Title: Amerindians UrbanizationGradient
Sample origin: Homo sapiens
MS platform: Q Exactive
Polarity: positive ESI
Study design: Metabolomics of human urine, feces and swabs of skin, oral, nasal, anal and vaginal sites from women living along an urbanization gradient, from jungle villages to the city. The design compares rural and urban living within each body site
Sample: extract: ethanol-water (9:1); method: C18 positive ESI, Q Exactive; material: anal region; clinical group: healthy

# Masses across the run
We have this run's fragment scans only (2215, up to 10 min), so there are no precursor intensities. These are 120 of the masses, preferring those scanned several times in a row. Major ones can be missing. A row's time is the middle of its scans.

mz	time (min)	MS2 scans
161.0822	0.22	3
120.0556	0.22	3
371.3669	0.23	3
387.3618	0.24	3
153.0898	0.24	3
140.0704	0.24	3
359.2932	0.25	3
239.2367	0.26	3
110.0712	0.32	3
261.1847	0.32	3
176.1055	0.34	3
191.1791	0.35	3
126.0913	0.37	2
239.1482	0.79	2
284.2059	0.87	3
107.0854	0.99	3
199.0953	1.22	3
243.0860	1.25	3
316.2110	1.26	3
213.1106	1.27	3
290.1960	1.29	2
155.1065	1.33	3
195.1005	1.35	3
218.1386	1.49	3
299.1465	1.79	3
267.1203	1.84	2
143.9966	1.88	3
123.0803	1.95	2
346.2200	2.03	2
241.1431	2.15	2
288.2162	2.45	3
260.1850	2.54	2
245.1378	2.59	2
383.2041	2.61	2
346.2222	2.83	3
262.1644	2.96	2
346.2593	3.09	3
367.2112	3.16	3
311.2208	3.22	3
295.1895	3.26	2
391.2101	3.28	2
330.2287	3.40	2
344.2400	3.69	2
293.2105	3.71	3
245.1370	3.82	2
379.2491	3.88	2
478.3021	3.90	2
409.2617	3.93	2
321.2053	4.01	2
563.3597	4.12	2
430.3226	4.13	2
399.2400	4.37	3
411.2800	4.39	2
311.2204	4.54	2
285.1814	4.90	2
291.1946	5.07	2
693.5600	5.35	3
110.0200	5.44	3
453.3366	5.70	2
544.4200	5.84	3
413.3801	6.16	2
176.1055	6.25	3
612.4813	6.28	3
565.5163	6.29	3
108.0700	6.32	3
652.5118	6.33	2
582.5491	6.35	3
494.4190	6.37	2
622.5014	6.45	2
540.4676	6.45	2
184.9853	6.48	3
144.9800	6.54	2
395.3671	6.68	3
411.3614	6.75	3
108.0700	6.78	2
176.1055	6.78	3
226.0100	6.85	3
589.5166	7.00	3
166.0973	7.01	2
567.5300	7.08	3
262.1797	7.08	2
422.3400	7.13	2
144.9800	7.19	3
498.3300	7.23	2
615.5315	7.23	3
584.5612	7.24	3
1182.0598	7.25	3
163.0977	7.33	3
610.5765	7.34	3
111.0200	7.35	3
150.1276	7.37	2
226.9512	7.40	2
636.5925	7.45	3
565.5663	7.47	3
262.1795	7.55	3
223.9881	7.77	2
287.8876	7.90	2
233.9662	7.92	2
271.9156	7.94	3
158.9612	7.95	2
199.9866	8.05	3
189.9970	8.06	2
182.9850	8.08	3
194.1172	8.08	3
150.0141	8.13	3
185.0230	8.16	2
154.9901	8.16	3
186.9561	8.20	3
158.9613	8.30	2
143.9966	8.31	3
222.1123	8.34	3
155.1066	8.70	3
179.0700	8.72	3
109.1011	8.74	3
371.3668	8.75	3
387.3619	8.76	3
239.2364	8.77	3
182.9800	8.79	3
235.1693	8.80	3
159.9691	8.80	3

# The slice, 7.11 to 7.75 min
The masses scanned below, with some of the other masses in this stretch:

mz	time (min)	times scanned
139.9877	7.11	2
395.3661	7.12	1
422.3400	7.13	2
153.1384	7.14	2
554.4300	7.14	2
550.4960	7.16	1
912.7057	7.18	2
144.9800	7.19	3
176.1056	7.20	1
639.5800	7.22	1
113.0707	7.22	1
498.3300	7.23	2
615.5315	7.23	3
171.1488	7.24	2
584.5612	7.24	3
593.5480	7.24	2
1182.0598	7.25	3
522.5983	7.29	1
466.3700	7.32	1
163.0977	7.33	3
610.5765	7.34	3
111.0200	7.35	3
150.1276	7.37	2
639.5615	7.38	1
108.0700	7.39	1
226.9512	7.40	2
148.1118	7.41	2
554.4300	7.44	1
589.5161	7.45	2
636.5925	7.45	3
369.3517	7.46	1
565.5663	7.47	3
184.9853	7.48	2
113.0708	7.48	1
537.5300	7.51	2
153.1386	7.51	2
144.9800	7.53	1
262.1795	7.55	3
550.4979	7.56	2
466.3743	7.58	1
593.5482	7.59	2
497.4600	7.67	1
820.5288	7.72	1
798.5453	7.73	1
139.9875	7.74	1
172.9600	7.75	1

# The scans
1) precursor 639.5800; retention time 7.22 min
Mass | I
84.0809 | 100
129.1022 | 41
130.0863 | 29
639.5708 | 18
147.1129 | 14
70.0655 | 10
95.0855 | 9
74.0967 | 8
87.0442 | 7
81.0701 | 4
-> Low-mass fragments fit 147.1129 C6H15N2O2+, 95.0855 C7H11+, 87.0442 C4H7O2+, 84.0809 C5H10N+, 74.0967 C4H12N+, 70.0655 C4H8N+. Tentative formulas, best first: C42H75N2O2+, score 0.28.

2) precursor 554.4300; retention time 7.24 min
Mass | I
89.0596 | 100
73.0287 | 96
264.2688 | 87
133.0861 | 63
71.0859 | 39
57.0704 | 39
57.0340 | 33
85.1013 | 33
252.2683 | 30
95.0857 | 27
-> Low-mass fragments fit 95.0857 C7H11+, 89.0596 C4H9O2+, 85.1013 C6H13+, 73.0287 C3H5O2+, 71.0859 C5H11+, 57.0704 C4H9+, 57.0340 C3H5O+.

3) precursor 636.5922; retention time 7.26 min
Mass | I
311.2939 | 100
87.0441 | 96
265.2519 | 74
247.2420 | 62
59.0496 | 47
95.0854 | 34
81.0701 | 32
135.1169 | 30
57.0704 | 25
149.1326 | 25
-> Best ion formula, uncertain: C40H78NO4+.
Fragment ions:
  m/z 311.2939 C20H39O2+
  m/z 265.2519 C18H33O+
  m/z 247.2420 C18H31+
  m/z 149.1326 C11H17+
  m/z 135.1169 C10H15+
  m/z 95.0854 C7H11+
  m/z 87.0441 C4H7O2+
  m/z 81.0701 C6H9+
  m/z 59.0496 C3H7O+
  m/z 57.0704 C4H9+

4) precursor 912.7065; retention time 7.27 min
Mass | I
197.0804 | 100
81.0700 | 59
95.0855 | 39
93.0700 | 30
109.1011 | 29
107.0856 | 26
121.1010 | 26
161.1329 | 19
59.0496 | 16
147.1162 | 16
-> Ion C59H94NO6+, likely [M+NH4]+ of C59H90O6; structure open.
Fragment ions:
  m/z 197.0804 C10H13O4+
  m/z 161.1329 C12H17+
  m/z 147.1162 C11H15+
  m/z 109.1011 C8H13+
  m/z 107.0856 C8H11+
  m/z 95.0855 C7H11+
  m/z 93.0700 C7H9+
  m/z 81.0700 C6H9+
  m/z 59.0496 C3H7O+

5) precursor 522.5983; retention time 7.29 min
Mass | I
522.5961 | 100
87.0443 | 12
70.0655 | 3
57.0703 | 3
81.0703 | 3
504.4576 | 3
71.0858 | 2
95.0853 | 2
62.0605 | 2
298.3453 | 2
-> Best ion formula, uncertain: C36H76N+. This scan alone may not settle the call.

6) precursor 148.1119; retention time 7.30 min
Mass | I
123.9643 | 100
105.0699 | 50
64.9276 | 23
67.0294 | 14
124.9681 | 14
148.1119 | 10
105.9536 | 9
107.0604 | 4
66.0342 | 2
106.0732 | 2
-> Composition C10H14N+; not identified further. This scan alone may not settle the call. Much of the strong signal is not assigned to this ion.

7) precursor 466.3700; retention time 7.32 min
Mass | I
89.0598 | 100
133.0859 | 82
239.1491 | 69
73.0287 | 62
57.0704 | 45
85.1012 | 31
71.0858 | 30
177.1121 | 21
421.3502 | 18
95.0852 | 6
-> Precursor loses CH3NO to 421.3502. Low-mass fragments fit 95.0852 C7H11+, 89.0598 C4H9O2+, 85.1012 C6H13+, 73.0287 C3H5O2+, 71.0858 C5H11+, 57.0704 C4H9+.

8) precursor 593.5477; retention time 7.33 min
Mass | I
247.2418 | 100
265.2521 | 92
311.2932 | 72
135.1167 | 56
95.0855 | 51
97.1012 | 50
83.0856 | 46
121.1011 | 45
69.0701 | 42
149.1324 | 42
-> Composition C38H73O4+; not identified further. Likely class: Fatty Acyls.
Fragment ions:
  m/z 311.2932 C20H39O2+
  m/z 265.2521 C18H33O+
  m/z 247.2418 C18H31+
  m/z 149.1324 C11H17+
  m/z 135.1167 C10H15+
  m/z 97.1012 C7H13+
  m/z 95.0855 C7H11+
  m/z 83.0856 C6H11+
  m/z 69.0701 C5H9+

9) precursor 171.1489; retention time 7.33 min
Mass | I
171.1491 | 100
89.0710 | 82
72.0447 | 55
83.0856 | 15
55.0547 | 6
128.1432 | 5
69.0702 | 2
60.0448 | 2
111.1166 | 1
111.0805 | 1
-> Ion C9H19N2O+, likely [M+H]+ of C9H18N2O; structure open.
Fragment ions:
  m/z 171.1491 C9H19N2O+ precursor
  m/z 128.1432 C8H18N+ (HNCO lost)
  m/z 89.0710 C3H9N2O+ (C6H10 lost)
  m/z 83.0856 C6H11+ (C3H8N2O lost)
  m/z 72.0447 C3H6NO+ (C6H13N lost)
  m/z 55.0547 C4H7+
Candidates for C9H18N2O [M+H]+, with the chance of each:
  0.28 3-Cyclohexyl-1,1-dimethylurea, CN(C)C(=O)NC1CCCCC1
  0.72 not listed

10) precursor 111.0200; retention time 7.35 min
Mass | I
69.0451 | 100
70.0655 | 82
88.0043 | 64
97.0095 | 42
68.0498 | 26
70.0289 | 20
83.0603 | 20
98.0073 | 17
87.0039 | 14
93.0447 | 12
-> Not annotated.

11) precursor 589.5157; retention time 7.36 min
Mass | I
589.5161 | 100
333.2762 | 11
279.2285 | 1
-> [M+Na]+ of C36H70O4; a weak lead is 12-hexadecanoyloxyicosanoic acid, CCCCCCCCCCCCCCCC(=O)OC(CCCCCCCC)CCCCCCCCCCC(=O)O or something close to it. This scan alone may not settle the call.
Fragment ions:
  m/z 589.5161 C36H70NaO4+ precursor
  m/z 333.2762 C20H38NaO2+
  m/z 279.2285 C16H32NaO2+
Candidates for C36H70O4 [M+Na]+, with the chance of each:
  0.08 12-hexadecanoyloxyicosanoic acid, CCCCCCCCCCCCCCCC(=O)OC(CCCCCCCC)CCCCCCCCCCC(=O)O
  0.07 9-hexadecanoyloxyicosanoic acid, CCCCCCCCCCCCCCCC(=O)OC(CCCCCCCCCCC)CCCCCCCC(=O)O
  0.04 CCCCCCCCCCCCCCCC(=O)OC(O)(O)C=C(C)CCCC(C)CCCC(C)CCCC(C)C
  0.04 3-hexadecanoyloxybutyl hexadecanoate, CCCCCCCCCCCCCCCC(=O)OCCC(C)OC(=O)CCCCCCCCCCCCCCC
  0.04 5-hexadecanoyloxyicosanoic acid, CCCCCCCCCCCCCCCC(=O)OC(CCCCCCCCCCCCCCC)CCCC(=O)O
  0.73 not listed

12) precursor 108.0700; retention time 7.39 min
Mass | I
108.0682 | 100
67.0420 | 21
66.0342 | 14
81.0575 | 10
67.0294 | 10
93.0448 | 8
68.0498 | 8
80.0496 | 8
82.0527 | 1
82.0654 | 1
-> Low-mass fragments fit 93.0448 C5H5N2+, 80.0496 C5H6N+, 68.0498 C4H6N+, 67.0294 C3H3N2+, 66.0342 C4H4N+.

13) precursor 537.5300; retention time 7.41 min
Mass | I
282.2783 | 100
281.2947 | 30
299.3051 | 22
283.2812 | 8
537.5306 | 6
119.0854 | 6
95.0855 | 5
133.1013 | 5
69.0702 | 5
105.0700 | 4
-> Low-mass fragments fit 119.0854 C9H11+, 95.0855 C7H11+.

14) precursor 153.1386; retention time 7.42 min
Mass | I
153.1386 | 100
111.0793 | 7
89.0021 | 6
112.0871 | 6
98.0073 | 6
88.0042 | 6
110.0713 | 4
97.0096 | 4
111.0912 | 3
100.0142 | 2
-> Composition C9H17N2+; not identified further. This scan alone may not settle the call.

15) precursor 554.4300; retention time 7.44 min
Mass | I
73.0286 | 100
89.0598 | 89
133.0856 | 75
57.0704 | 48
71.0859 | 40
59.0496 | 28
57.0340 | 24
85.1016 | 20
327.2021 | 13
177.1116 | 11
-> Low-mass fragments fit 89.0598 C4H9O2+, 85.1016 C6H13+, 73.0286 C3H5O2+, 71.0859 C5H11+, 59.0496 C3H7O+, 57.0704 C4H9+, 57.0340 C3H5O+.

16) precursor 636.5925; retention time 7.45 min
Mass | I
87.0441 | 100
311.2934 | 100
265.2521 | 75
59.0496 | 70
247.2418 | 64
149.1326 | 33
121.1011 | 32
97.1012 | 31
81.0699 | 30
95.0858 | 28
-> Best ion formula, uncertain: C40H78NO4+.
Fragment ions:
  m/z 311.2934 C20H39O2+
  m/z 265.2521 C18H33O+
  m/z 247.2418 C18H31+
  m/z 149.1326 C11H17+
  m/z 97.1012 C7H13+
  m/z 95.0858 C7H11+
  m/z 87.0441 C4H7O2+
  m/z 81.0699 C6H9+
  m/z 59.0496 C3H7O+

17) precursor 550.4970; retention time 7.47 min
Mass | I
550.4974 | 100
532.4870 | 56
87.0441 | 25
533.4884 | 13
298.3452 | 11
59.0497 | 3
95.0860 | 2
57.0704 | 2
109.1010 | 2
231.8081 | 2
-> Precursor loses H2O to 532.4870. Tentative formulas, best first: C31H69NO4P+, score 0.90. If C31H69NO4P+: peaks explained: 532.4870 C31H67NO3P+, 298.3452 C20H44N+, 59.0497 C3H7O+.

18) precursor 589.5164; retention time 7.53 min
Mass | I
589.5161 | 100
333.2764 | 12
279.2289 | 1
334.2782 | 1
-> Ion C36H70NaO4+, likely [M+Na]+ of C36H70O4; structure open. This scan alone may not settle the call.
Fragment ions:
  m/z 589.5161 C36H70NaO4+ precursor
  m/z 333.2764 C20H38NaO2+
  m/z 279.2289 C16H32NaO2+
Candidates for C36H70O4 [M+Na]+, with the chance of each:
  0.08 12-hexadecanoyloxyicosanoic acid, CCCCCCCCCCCCCCCC(=O)OC(CCCCCCCC)CCCCCCCCCCC(=O)O
  0.07 9-hexadecanoyloxyicosanoic acid, CCCCCCCCCCCCCCCC(=O)OC(CCCCCCCCCCC)CCCCCCCC(=O)O
  0.04 CCCCCCCCCCCCCCCC(=O)OC(O)(O)C=C(C)CCCC(C)CCCC(C)CCCC(C)C
  0.04 3-hexadecanoyloxybutyl hexadecanoate, CCCCCCCCCCCCCCCC(=O)OCCC(C)OC(=O)CCCCCCCCCCCCCCC
  0.04 5-hexadecanoyloxyicosanoic acid, CCCCCCCCCCCCCCCC(=O)OC(CCCCCCCCCCCCCCC)CCCC(=O)O
  0.73 not listed

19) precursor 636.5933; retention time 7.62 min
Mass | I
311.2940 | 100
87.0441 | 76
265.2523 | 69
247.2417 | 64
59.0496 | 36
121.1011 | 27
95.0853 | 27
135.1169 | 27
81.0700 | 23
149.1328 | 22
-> Best ion formula, uncertain: C40H78NO4+.
Fragment ions:
  m/z 311.2940 C20H39O2+
  m/z 265.2523 C18H33O+
  m/z 247.2417 C18H31+
  m/z 149.1328 C11H17+
  m/z 135.1169 C10H15+
  m/z 95.0853 C7H11+
  m/z 87.0441 C4H7O2+
  m/z 81.0700 C6H9+
  m/z 59.0496 C3H7O+

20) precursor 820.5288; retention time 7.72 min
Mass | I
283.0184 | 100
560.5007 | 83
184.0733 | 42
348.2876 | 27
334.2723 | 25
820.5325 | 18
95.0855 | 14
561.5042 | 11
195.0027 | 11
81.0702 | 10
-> Ion C40H80NNaO12P+, likely [M+Na]+ of C40H80NO12P; structure open.
Fragment ions:
  m/z 820.5325 C40H80NNaO12P+ precursor
  m/z 348.2876 C20H39NNaO2+
  m/z 283.0184 C6H13NaO9P+
  m/z 195.0027 C3H9NaO6P+
  m/z 95.0855 C7H11+
  m/z 81.0702 C6H9+

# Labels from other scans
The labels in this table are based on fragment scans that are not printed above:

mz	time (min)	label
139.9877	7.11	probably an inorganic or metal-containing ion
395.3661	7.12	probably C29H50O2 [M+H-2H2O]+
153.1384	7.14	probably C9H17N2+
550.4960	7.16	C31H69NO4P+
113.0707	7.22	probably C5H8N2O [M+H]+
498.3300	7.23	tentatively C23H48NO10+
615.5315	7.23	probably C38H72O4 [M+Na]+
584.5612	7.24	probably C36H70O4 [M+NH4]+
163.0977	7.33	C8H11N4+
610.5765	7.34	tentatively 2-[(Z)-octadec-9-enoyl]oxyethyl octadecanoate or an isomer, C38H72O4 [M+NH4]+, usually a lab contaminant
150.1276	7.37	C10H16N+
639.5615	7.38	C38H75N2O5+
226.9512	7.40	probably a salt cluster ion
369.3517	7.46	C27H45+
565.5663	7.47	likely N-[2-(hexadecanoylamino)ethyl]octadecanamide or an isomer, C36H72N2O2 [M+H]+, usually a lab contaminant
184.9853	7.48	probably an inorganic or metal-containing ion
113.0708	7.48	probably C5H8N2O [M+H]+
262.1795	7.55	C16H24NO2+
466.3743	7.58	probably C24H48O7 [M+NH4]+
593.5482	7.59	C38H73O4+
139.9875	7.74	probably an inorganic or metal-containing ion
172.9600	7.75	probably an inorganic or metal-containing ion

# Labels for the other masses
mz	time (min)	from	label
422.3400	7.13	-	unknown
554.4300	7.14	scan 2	unknown
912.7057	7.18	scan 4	probably C59H90O6 [M+NH4]+
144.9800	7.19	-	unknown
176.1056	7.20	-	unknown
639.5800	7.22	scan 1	unknown
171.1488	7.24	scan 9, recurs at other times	probably C9H18N2O [M+H]+ (perhaps background, or a peak's tail)
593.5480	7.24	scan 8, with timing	probably [M+H]+ of the molecule that gives 615.5315 (C38H72O4)
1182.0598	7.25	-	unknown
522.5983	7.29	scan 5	tentatively C36H76N+
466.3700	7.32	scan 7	unknown
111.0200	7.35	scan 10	unknown
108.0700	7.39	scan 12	unknown
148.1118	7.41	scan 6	probably C10H14N+ (the spectrum may be mixed)
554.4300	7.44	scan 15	unknown
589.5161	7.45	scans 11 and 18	tentatively 12-hexadecanoyloxyicosanoic acid or an isomer, C36H70O4 [M+Na]+
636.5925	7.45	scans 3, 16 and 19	tentatively C40H78NO4+
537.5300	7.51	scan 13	unknown
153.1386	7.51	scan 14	probably C9H17N2+
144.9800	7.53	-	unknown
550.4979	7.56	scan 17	unknown
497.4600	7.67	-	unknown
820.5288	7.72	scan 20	probably C40H80NO12P [M+Na]+
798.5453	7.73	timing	probably [M+H]+ of the molecule that gives 820.5288 (C40H80NO12P)

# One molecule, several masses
- At 7.23 min, 2 masses probably come from one molecule, C38H72O4: 615.5315 [M+Na]+ and 593.5480 [M+H]+.
- At 7.72 min, 2 masses probably come from one molecule, C40H80NO12P: 820.5288 [M+Na]+ and 798.5453 [M+H]+.